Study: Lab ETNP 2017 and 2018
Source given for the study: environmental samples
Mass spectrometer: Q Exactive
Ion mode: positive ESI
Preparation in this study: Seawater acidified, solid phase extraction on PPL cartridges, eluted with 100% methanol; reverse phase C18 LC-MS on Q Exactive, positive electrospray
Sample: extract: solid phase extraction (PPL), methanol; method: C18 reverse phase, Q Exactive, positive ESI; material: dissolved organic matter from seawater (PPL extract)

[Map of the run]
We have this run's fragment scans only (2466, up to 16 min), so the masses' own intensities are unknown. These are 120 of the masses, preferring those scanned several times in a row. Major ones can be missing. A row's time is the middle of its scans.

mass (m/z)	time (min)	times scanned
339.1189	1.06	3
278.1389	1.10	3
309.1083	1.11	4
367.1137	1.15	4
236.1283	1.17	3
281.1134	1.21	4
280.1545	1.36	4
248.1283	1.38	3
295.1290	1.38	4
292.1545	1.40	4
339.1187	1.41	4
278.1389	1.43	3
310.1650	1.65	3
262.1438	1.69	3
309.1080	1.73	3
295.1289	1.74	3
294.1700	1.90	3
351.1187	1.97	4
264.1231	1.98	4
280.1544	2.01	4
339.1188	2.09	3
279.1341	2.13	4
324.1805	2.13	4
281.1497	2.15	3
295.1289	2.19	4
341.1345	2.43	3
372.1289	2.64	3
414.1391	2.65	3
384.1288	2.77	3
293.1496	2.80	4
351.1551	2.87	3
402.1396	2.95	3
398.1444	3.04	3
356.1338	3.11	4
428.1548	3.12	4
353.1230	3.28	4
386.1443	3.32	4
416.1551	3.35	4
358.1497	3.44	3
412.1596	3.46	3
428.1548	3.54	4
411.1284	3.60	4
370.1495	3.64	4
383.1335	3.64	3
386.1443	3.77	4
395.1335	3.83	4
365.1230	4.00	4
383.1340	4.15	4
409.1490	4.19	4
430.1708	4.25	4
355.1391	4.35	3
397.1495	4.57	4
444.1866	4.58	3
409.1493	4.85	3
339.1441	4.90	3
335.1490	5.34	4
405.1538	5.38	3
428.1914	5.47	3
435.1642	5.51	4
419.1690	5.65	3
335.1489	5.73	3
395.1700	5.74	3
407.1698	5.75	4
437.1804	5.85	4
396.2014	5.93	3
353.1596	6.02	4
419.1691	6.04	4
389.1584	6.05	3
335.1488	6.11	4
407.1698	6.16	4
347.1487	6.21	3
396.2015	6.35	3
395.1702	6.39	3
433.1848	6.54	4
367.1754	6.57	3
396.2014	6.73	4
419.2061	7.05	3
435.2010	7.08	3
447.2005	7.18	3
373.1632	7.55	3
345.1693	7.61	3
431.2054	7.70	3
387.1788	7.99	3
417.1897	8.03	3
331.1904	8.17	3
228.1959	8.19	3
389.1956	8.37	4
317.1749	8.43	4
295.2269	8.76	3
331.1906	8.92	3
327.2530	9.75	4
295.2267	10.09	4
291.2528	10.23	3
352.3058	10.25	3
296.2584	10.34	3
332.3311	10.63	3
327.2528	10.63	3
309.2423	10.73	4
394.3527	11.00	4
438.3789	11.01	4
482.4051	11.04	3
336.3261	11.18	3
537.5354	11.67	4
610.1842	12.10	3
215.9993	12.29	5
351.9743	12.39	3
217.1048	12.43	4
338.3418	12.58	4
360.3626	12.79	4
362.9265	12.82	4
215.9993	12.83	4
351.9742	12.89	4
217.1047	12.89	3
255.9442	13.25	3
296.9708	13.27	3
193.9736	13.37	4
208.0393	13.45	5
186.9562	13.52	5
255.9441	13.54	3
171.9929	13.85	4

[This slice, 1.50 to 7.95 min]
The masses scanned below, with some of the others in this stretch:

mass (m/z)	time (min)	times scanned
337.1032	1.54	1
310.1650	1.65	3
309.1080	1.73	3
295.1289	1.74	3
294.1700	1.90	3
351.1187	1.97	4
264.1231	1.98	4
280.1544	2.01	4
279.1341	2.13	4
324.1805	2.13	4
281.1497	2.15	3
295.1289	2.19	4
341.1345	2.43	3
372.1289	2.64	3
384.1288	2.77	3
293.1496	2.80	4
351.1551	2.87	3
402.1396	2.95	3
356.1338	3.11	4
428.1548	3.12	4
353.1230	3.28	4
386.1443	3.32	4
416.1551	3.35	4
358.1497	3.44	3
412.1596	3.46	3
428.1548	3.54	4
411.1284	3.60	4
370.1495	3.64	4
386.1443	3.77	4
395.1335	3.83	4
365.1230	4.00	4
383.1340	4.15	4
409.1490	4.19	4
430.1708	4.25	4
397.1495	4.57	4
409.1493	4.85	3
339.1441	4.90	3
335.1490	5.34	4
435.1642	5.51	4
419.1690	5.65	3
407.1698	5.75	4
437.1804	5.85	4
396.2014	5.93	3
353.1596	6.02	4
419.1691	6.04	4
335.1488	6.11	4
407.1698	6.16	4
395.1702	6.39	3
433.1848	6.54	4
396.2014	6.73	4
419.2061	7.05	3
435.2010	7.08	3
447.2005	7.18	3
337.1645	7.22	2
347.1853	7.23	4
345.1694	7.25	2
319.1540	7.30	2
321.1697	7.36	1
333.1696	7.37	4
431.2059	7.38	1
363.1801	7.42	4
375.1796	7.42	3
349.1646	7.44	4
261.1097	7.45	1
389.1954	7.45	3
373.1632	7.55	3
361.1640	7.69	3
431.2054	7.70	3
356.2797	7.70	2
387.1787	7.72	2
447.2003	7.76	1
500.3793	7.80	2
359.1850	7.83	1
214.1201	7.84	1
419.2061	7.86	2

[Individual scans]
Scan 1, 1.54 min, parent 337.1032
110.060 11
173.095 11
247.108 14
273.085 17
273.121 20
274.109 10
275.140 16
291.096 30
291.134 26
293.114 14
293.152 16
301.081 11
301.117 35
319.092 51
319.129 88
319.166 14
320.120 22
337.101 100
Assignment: Ion formula C15H17N2O7+; adduct and structure open. This ion alone may not settle the call.

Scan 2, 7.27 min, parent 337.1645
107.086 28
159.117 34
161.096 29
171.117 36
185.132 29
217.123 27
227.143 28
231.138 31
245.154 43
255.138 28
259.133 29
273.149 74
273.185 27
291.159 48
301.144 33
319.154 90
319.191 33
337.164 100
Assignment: C18H25O6+; most likely C18H24O6 as [M+H]+. No structure assigned.
Peak assignments: 107.086 C8H11+; 159.117 C12H15+; 161.096 C11H13O+; 171.117 C13H15+; 185.132 C14H17+; 217.123 C14H17O2+; 227.143 C16H19O+; 231.138 C15H19O2+; 245.154 C16H21O2+ (C2H4O4 lost); 255.138 C17H19O2+; 259.133 C16H19O3+ (C2H6O3 lost); 273.149 C17H21O3+ (CH2O2 + H2O lost); 291.159 C17H23O4+ (CH2O2 lost); 301.144 C18H21O4+ (2 H2O lost); 319.154 C18H23O5+ (H2O lost); 337.164 C18H25O6+ precursor

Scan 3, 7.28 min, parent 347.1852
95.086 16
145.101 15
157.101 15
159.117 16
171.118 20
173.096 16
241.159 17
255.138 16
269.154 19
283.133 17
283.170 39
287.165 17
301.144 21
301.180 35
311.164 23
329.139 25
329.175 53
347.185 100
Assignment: Ion formula C20H27O5+; adduct and structure open.
Peak assignments: 95.086 C7H11+; 145.101 C11H13+; 157.101 C12H13+; 159.117 C12H15+; 171.118 C13H15+; 173.096 C12H13O+; 241.159 C17H21O+; 255.138 C17H19O2+ (C3H8O3 lost); 269.154 C18H21O2+ (C2H6O3 lost); 283.133 C18H19O3+; 283.170 C19H23O2+ (CH2O2 + H2O lost); 287.165 C18H23O3+ (C2H4O2 lost); 301.144 C18H21O4+ (C2H6O lost); 301.180 C19H25O3+ (CH2O2 lost); 311.164 C20H23O3+ (2 H2O lost); 329.175 C20H25O4+ (H2O lost); 347.185 C20H27O5+ precursor

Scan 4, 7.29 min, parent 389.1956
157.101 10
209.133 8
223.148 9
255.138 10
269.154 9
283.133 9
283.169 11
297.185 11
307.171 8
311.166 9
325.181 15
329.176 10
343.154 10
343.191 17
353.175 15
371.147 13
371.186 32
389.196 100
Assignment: Ion formula C22H29O6+; adduct and structure open.
Peak assignments: 157.101 C12H13+; 209.133 C16H17+; 223.148 C17H19+; 255.138 C17H19O2+; 269.154 C18H21O2+; 283.133 C18H19O3+; 283.169 C19H23O2+; 297.185 C20H25O2+ (C2H4O4 lost); 325.181 C21H25O3+ (CH2O2 + H2O lost); 343.154 C20H23O5+ (C2H6O lost); 343.191 C21H27O4+ (CH2O2 lost); 353.175 C22H25O4+ (2 H2O lost); 371.186 C22H27O5+ (H2O lost); 389.196 C22H29O6+ precursor

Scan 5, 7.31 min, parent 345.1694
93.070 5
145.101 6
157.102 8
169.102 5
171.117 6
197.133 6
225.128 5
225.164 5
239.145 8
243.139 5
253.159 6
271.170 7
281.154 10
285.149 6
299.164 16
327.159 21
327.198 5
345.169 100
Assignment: Ion formula C20H25O5+; adduct and structure open.
Peak assignments: 93.070 C7H9+; 145.101 C11H13+; 157.102 C12H13+; 169.102 C13H13+; 171.117 C13H15+; 197.133 C15H17+; 225.128 C16H17O+; 225.164 C17H21+; 243.139 C16H19O2+; 253.159 C18H21O+ (C2H4O4 lost); 271.170 C18H23O2+ (C2H2O3 lost); 281.154 C19H21O2+ (CH2O2 + H2O lost); 285.149 C18H21O3+ (C2H4O2 lost); 299.164 C19H23O3+ (CH2O2 lost); 327.159 C20H23O4+ (H2O lost); 345.169 C20H25O5+ precursor

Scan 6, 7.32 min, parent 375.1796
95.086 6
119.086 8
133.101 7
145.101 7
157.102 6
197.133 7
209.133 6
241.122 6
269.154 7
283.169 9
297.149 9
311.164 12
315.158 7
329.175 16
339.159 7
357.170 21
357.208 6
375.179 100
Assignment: Ion formula C21H27O6+; adduct and structure open.
Peak assignments: 95.086 C7H11+; 119.086 C9H11+; 133.101 C10H13+; 145.101 C11H13+; 157.102 C12H13+; 197.133 C15H17+; 209.133 C16H17+; 241.122 C16H17O2+; 269.154 C18H21O2+; 283.169 C19H23O2+ (C2H4O4 lost); 297.149 C19H21O3+ (C2H6O3 lost); 311.164 C20H23O3+ (CH2O2 + H2O lost); 315.158 C19H23O4+ (C2H4O2 lost); 329.175 C20H25O4+ (CH2O2 lost); 339.159 C21H23O4+ (2 H2O lost); 357.170 C21H25O5+ (H2O lost); 375.179 C21H27O6+ precursor

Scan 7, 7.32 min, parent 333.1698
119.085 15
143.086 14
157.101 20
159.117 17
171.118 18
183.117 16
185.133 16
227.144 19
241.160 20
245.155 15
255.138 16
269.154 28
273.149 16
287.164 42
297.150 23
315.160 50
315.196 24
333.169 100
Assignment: Ion formula C19H25O5+; adduct and structure open.
Peak assignments: 119.085 C9H11+; 143.086 C11H11+; 157.101 C12H13+; 159.117 C12H15+; 171.118 C13H15+; 183.117 C14H15+; 185.133 C14H17+; 241.160 C17H21O+ (C2H4O4 lost); 245.155 C16H21O2+ (C3H4O3 lost); 255.138 C17H19O2+ (C2H6O3 lost); 269.154 C18H21O2+ (CH2O2 + H2O lost); 273.149 C17H21O3+ (C2H4O2 lost); 287.164 C18H23O3+ (CH2O2 lost); 297.150 C19H21O3+ (2 H2O lost); 315.160 C19H23O4+ (H2O lost); 333.169 C19H25O5+ precursor

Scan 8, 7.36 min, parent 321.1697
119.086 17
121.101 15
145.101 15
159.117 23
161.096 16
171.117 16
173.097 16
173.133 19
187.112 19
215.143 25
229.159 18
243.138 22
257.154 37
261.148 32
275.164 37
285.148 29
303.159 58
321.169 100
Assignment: C18H25O5+; most likely C18H24O5 as [M+H]+. No structure assigned.
Peak assignments: 119.086 C9H11+; 121.101 C9H13+; 145.101 C11H13+; 159.117 C12H15+; 161.096 C11H13O+; 171.117 C13H15+; 173.097 C12H13O+; 173.133 C13H17+; 187.112 C13H15O+; 215.143 C15H19O+; 229.159 C16H21O+ (C2H4O4 lost); 243.138 C16H19O2+ (C2H6O3 lost); 257.154 C17H21O2+ (CH2O2 + H2O lost); 261.148 C16H21O3+ (C2H4O2 lost); 275.164 C17H23O3+ (CH2O2 lost); 285.148 C18H21O3+ (2 H2O lost); 303.159 C18H23O4+ (H2O lost); 321.169 C18H25O5+ precursor

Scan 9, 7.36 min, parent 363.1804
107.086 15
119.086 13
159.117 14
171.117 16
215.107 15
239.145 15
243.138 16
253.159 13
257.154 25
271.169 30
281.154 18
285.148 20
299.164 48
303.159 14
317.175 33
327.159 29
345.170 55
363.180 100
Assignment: C20H27O6+; most likely C20H26O6 as [M+H]+. No structure assigned.
Peak assignments: 107.086 C8H11+; 119.086 C9H11+; 159.117 C12H15+; 171.117 C13H15+; 215.107 C14H15O2+; 243.138 C16H19O2+; 253.159 C18H21O+; 257.154 C17H21O2+; 271.169 C18H23O2+ (C2H4O4 lost); 281.154 C19H21O2+; 285.148 C18H21O3+ (C2H6O3 lost); 299.164 C19H23O3+ (CH2O2 + H2O lost); 303.159 C18H23O4+ (C2H4O2 lost); 317.175 C19H25O4+ (CH2O2 lost); 327.159 C20H23O4+ (2 H2O lost); 345.170 C20H25O5+ (H2O lost); 363.180 C20H27O6+ precursor

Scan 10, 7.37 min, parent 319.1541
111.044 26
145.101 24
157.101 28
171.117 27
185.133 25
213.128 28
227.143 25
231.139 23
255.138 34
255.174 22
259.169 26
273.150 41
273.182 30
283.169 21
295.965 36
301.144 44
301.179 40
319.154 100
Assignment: Ion formula C18H23O5+; adduct and structure open.
Ranked candidates for C18H22O5 [M+H]+: Laurycolactone A, CC1=CC(=O)C2(C)C1CC(=O)C1(C)C3C(=O)OC(C3C)C(O)C21, p=0.14; CCC1OC(=O)C=C2C3(C)CCCC4(C)C(=O)OC(C43)C3OC213 (in silico), p=0.04; 3-hydroxy-5,17-dioxo-4,5-secoestra-2,10-diene-3-oic acid, CC12CCC3C(=CC=C(O)C(=O)O)C(=O)CCC3C1CCC2=O, p=0.04; other, p=0.78
Peak assignments: 111.044 C6H7O2+; 145.101 C11H13+; 157.101 C12H13+; 171.117 C13H15+; 185.133 C14H17+; 213.128 C15H17O+; 227.143 C16H19O+ (C2H4O4 lost); 231.139 C15H19O2+ (C3H4O3 lost); 255.138 C17H19O2+ (CH2O2 + H2O lost); 273.150 C17H21O3+ (CH2O2 lost); 301.144 C18H21O4+ (H2O lost); 319.154 C18H23O5+ precursor

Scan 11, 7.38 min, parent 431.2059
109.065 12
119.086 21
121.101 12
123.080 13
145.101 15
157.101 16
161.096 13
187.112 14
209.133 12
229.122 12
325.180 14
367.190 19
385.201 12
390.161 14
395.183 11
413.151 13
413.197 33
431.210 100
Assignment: Ion formula C24H31O7+; adduct and structure open.
Peak assignments: 109.065 C7H9O+; 119.086 C9H11+; 121.101 C9H13+; 123.080 C8H11O+; 145.101 C11H13+; 157.101 C12H13+; 161.096 C11H13O+; 187.112 C13H15O+; 209.133 C16H17+; 229.122 C15H17O2+; 325.180 C21H25O3+; 367.190 C23H27O4+ (CH2O2 + H2O lost); 385.201 C23H29O5+ (CH2O2 lost); 413.197 C24H29O6+ (H2O lost); 431.210 C24H31O7+ precursor

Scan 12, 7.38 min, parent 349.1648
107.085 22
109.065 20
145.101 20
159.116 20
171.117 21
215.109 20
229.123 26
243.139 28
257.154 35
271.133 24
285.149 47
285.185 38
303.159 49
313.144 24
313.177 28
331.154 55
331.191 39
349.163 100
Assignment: C19H25O6+; most likely C19H24O6 as [M+H]+. No structure assigned.
Peak assignments: 107.085 C8H11+; 109.065 C7H9O+; 145.101 C11H13+; 159.116 C12H15+; 171.117 C13H15+; 229.123 C15H17O2+; 243.139 C16H19O2+; 257.154 C17H21O2+ (C2H4O4 lost); 271.133 C17H19O3+ (C2H6O3 lost); 285.149 C18H21O3+ (CH2O2 + H2O lost); 303.159 C18H23O4+ (CH2O2 lost); 313.144 C19H21O4+ (2 H2O lost); 331.154 C19H23O5+ (H2O lost); 349.163 C19H25O6+ precursor

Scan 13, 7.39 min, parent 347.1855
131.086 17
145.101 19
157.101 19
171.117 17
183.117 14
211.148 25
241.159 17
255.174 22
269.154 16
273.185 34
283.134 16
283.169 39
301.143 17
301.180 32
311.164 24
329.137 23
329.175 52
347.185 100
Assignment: Ion formula C20H27O5+; adduct and structure open.
Peak assignments: 131.086 C10H11+; 145.101 C11H13+; 157.101 C12H13+; 171.117 C13H15+; 183.117 C14H15+; 211.148 C16H19+; 241.159 C17H21O+; 255.174 C18H23O+ (C2H4O4 lost); 269.154 C18H21O2+ (C2H6O3 lost); 273.185 C18H25O2+ (C2H2O3 lost); 283.134 C18H19O3+; 283.169 C19H23O2+ (CH2O2 + H2O lost); 301.143 C18H21O4+ (C2H6O lost); 301.180 C19H25O3+ (CH2O2 lost); 311.164 C20H23O3+ (2 H2O lost); 329.175 C20H25O4+ (H2O lost); 347.185 C20H27O5+ precursor

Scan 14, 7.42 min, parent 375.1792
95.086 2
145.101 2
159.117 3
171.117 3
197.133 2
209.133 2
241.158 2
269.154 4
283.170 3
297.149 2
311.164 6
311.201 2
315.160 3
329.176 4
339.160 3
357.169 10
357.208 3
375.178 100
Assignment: Tentative composition C19H28NaO6+. This ion alone may not settle the call.
Peak assignments: 95.086 C7H11+; 145.101 C11H13+; 159.117 C12H15+; 171.117 C13H15+; 197.133 C15H17+; 209.133 C16H17+; 241.158 C17H21O+; 269.154 C18H21O2+; 283.170 C19H23O2+; 297.149 C19H21O3+; 315.160 C19H23O4+; 375.178 C19H28NaO6+ precursor

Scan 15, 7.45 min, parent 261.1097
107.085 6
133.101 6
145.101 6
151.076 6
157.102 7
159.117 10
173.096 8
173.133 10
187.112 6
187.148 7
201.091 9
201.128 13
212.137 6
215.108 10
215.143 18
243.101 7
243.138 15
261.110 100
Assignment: C13H18NaO4+; most likely C13H18O4 as [M+Na]+. No structure assigned.
Peak assignments: 107.085 C8H11+; 133.101 C10H13+; 145.101 C11H13+; 151.076 C9H11O2+; 157.102 C12H13+; 159.117 C12H15+; 173.096 C12H13O+; 187.112 C13H15O+; 201.091 C13H13O2+; 261.110 C13H18NaO4+ precursor

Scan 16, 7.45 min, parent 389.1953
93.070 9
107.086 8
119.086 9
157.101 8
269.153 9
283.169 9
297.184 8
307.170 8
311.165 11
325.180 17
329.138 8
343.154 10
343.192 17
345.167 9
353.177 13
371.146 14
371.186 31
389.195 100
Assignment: C22H29O6+; most likely C22H28O6 as [M+H]+. No structure assigned.
Peak assignments: 93.070 C7H9+; 107.086 C8H11+; 119.086 C9H11+; 157.101 C12H13+; 283.169 C19H23O2+; 297.184 C20H25O2+ (C2H4O4 lost); 307.170 C21H23O2+; 311.165 C20H23O3+ (C2H6O3 lost); 325.180 C21H25O3+ (CH2O2 + H2O lost); 343.154 C20H23O5+ (C2H6O lost); 371.186 C22H27O5+ (H2O lost); 389.195 C22H29O6+ precursor

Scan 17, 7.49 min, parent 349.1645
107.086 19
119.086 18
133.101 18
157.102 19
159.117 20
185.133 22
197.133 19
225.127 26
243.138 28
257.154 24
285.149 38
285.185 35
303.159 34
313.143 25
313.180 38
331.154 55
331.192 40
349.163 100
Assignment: C19H25O6+; most likely C19H24O6 as [M+H]+. No structure assigned.
Peak assignments: 107.086 C8H11+; 119.086 C9H11+; 133.101 C10H13+; 157.102 C12H13+; 159.117 C12H15+; 185.133 C14H17+; 197.133 C15H17+; 225.127 C16H17O+; 243.138 C16H19O2+; 257.154 C17H21O2+ (C2H4O4 lost); 285.149 C18H21O3+ (CH2O2 + H2O lost); 303.159 C18H23O4+ (CH2O2 lost); 313.143 C19H21O4+ (2 H2O lost); 331.154 C19H23O5+ (H2O lost); 349.163 C19H25O6+ precursor

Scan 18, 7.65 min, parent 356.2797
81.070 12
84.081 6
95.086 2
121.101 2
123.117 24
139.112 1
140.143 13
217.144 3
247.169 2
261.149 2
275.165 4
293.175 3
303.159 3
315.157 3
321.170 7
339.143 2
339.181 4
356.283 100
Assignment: Candidate ion formulas, none certain: C20H38NO4+, score 0.53. Under C20H38NO4+: fragment formulas: 217.144 C11H21O4+, 140.143 C9H18N+, 139.112 C9H15O+, 123.117 C9H15+, 121.101 C9H13+, 95.086 C7H11+, 84.081 C5H10N+, 81.070 C6H9+.

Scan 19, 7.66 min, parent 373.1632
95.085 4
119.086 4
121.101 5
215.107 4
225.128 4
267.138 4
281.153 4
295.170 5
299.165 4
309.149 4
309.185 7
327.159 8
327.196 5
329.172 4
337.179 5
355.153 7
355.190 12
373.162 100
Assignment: Mass differences fit H2O to 355.153, CO2 to 329.172, CH2O2 to 327.159. Low-mass fragments fit 121.101 C9H13+, 119.086 C9H11+, 95.085 C7H11+.

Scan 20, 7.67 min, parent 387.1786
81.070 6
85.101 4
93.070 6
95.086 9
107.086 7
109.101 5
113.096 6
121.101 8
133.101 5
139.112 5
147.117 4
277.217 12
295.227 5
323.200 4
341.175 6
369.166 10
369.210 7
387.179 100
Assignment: C20H28NaO6+; most likely C20H28O6 as [M+Na]+. No structure assigned.
Peak assignments: 81.070 C6H9+; 85.101 C6H13+; 93.070 C7H9+; 95.086 C7H11+; 107.086 C8H11+; 109.101 C8H13+; 113.096 C7H13O+; 121.101 C9H13+; 133.101 C10H13+; 139.112 C9H15O+; 147.117 C11H15+; 369.166 C20H26NaO5+ (H2O lost); 387.179 C20H28NaO6+ precursor

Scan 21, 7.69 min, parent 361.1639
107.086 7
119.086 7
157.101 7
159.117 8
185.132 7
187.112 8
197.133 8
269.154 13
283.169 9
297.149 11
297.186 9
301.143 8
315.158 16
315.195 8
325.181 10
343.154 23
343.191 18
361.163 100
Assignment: C20H25O6+; most likely C20H24O6 as [M+H]+. No structure assigned.
Peak assignments: 107.086 C8H11+; 119.086 C9H11+; 157.101 C12H13+; 159.117 C12H15+; 185.132 C14H17+; 187.112 C13H15O+; 197.133 C15H17+; 269.154 C18H21O2+ (C2H4O4 lost); 283.169 C19H23O2+ (CH2O4 lost); 297.149 C19H21O3+ (CH2O2 + H2O lost); 301.143 C18H21O4+ (C2H4O2 lost); 315.158 C19H23O4+ (CH2O2 lost); 343.154 C20H23O5+ (H2O lost); 361.163 C20H25O6+ precursor

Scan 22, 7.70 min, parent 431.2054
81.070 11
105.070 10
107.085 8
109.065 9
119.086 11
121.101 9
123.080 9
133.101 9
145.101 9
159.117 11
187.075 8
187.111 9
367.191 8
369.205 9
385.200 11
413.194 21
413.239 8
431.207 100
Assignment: C24H31O7+; most likely C24H30O7 as [M+H]+. No structure assigned. A better scan would help confirm this.
Ranked candidates for C24H30O7 [M+H]+: Terretonin C, C=C1CC2(O)C3(C)CCC(=O)C(C)(C)C3=C(O)C(=O)C2(C)C2C(=O)OC(C)C(=O)C12C, p=0.12; CC1OC2OC(=O)C3(C)CC4=C(CO)C5=C(CCC4(C)C(C1=O)C23)C(C)(C)OC(=O)C5, p=0.09; other, p=0.79
Peak assignments: 81.070 C6H9+; 105.070 C8H9+; 107.085 C8H11+; 109.065 C7H9O+; 119.086 C9H11+; 121.101 C9H13+; 123.080 C8H11O+; 133.101 C10H13+; 145.101 C11H13+; 159.117 C12H15+; 187.075 C12H11O2+; 187.111 C13H15O+; 367.191 C23H27O4+ (CH2O2 + H2O lost); 369.205 C23H29O4+ (CH2O3 lost); 385.200 C23H29O5+ (CH2O2 lost); 431.207 C24H31O7+ precursor

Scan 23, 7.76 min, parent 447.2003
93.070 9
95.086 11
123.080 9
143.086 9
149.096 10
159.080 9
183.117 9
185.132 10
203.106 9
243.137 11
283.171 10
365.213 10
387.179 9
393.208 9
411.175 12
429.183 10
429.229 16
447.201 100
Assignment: C24H31O8+; most likely C24H30O8 as [M+H]+. No structure assigned. A better scan would help confirm this.
Peak assignments: 93.070 C7H9+; 95.086 C7H11+; 123.080 C8H11O+; 143.086 C11H11+; 149.096 C10H13O+; 159.080 C11H11O+; 183.117 C14H15+; 185.132 C14H17+; 203.106 C13H15O2+; 387.179 C22H27O6+ (C2H4O2 lost); 447.201 C24H31O8+ precursor

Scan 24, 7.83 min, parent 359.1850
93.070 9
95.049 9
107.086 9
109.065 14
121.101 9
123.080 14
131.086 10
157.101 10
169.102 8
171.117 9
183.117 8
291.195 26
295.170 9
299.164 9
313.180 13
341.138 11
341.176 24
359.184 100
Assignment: Ion formula C21H27O5+; adduct and structure open. A better scan would help confirm this.
Ranked candidates for C21H26O5 [M+H]+: CC(C)C12CC1C1OC13C1(C)CCC4=C(COC4=O)C1CC1OC13C2O, p=0.07; CC1CC2(C)C(CC3OC34C(=O)C(C(C)C)CC3OC324)C2=C1C(=O)OC2, p=0.06; C=C1OC2C=C1CCC1OC1(C)CCC1C(=C)C(=O)OC1C1OC1(C)C2, p=0.04; CC(C)C12OC1C1OC13C1(C)CCC4=C(COC4=O)C1CC1CC13C2O, p=0.04; CC(C)C1CC2OC23C2(C)CCC4=C(COC4=O)C2CC2OC23C12CO2, p=0.03; other, p=0.76
Peak assignments: 93.070 C7H9+; 95.049 C6H7O+; 107.086 C8H11+; 109.065 C7H9O+; 121.101 C9H13+; 123.080 C8H11O+; 131.086 C10H11+; 157.101 C12H13+; 169.102 C13H13+; 171.117 C13H15+; 183.117 C14H15+; 295.170 C20H23O2+ (CH2O2 + H2O lost); 299.164 C19H23O3+ (C2H4O2 lost); 313.180 C20H25O3+ (CH2O2 lost); 359.184 C21H27O5+ precursor

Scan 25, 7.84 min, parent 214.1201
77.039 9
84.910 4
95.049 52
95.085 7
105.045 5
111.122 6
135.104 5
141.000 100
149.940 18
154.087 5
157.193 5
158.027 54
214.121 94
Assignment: Ion formula C12H17NNaO+; adduct and structure open. This ion alone may not settle the call. Much of the strong signal is not assigned to this ion.

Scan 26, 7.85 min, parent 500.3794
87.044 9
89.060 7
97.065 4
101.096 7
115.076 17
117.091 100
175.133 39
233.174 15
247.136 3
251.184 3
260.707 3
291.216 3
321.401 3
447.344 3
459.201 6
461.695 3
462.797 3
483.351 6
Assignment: Likely PPG (8), CC(O)COC(C)COC(C)COC(C)COC(C)COC(C)COC(C)COC(C)CO (C24H50O9, [M+NH4]+). Likely class: Organooxygen compounds.
Ranked candidates for C24H50O9 [M+NH4]+: PPG (8), CC(O)COC(C)COC(C)COC(C)COC(C)COC(C)COC(C)COC(C)CO, p=0.75; OCCCOCCCOCCCOCCCOCCCOCCCOCCCOCCCO, p=0.05; CC(O)COC(C)COC(C)COC(C)COCC(C)OCC(C)OCC(C)OCC(C)O, p=0.04; other, p=0.16
Peak assignments: 87.044 C4H7O2+; 89.060 C4H9O2+ from *COC(C)CO; 101.096 C6H13O+; 115.076 C6H11O2+; 117.091 C6H13O2+; 175.133 C9H19O3+; 233.174 C12H25O4+

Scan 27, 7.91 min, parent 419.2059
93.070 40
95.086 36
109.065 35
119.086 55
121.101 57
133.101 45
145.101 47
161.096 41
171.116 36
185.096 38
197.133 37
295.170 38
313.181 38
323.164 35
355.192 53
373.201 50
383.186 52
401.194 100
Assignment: Mass differences fit 2 H2O to 383.186, CH2O2 to 373.201. Low-mass fragments fit 145.101 C11H13+, 133.101 C10H13+, 121.101 C9H13+, 119.086 C9H11+, 109.065 C7H9O+, 95.086 C7H11+, 93.070 C7H9+.

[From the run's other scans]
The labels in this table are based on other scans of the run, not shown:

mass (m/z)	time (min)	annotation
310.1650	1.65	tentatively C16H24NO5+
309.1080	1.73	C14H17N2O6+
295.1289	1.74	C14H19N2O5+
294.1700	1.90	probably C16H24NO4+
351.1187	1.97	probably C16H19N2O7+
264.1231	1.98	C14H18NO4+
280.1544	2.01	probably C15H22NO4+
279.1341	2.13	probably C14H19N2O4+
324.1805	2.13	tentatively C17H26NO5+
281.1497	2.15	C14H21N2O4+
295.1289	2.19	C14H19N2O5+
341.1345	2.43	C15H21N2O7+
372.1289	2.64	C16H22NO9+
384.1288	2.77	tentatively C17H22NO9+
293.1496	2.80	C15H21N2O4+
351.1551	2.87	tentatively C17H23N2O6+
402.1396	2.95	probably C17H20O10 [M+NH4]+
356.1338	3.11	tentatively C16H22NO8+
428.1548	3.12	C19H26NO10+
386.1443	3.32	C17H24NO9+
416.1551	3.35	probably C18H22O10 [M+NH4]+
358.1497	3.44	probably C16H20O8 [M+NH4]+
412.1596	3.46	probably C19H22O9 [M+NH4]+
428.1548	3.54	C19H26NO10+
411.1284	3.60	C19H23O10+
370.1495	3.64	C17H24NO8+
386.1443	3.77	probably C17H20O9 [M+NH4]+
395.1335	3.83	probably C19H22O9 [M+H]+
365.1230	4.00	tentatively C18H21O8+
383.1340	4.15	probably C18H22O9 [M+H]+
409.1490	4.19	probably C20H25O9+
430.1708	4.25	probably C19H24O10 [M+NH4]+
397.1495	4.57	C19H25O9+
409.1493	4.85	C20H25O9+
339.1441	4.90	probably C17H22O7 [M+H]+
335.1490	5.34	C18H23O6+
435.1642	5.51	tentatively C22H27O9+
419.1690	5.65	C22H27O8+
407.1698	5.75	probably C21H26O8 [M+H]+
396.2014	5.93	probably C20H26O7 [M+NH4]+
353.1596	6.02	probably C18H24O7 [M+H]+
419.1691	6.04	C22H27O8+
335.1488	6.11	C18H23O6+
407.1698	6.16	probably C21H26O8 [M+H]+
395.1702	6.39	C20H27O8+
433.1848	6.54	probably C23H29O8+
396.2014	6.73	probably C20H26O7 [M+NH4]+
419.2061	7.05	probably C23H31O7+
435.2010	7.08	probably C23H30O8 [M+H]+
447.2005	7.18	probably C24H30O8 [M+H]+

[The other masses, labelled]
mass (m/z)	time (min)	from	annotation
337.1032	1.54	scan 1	probably C15H17N2O7+
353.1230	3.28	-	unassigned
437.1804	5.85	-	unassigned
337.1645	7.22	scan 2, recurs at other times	probably C18H24O6 [M+H]+ (perhaps background, or a peak's tail)
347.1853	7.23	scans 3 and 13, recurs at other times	C20H27O5+ (perhaps background, or a peak's tail)
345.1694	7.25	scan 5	C20H25O5+
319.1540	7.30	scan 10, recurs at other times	C18H23O5+ (perhaps background, or a peak's tail)
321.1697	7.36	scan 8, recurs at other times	probably C18H24O5 [M+H]+ (perhaps background, or a peak's tail)
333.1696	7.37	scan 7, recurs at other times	C19H25O5+ (perhaps background, or a peak's tail)
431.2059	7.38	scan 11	C24H31O7+
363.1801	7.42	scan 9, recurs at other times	probably C20H26O6 [M+H]+ (perhaps background, or a peak's tail)
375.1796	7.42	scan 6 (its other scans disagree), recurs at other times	C21H27O6+ (perhaps background, or a peak's tail)
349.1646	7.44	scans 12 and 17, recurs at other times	probably C19H24O6 [M+H]+ (perhaps background, or a peak's tail)
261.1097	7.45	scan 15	probably C13H18O4 [M+Na]+
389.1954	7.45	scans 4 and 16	probably C22H28O6 [M+H]+
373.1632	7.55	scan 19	unassigned
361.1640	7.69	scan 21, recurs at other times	probably C20H24O6 [M+H]+ (perhaps background, or a peak's tail)
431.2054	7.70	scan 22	probably C24H30O7 [M+H]+
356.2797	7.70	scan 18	unassigned
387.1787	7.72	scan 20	probably C20H28O6 [M+Na]+
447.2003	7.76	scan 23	probably C24H30O8 [M+H]+
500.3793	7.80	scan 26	likely PPG (8), C24H50O9 [M+NH4]+, usually a lab contaminant
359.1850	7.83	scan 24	probably C21H27O5+
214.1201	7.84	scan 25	probably C12H17NNaO+ (the spectrum may be mixed)
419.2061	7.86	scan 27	unassigned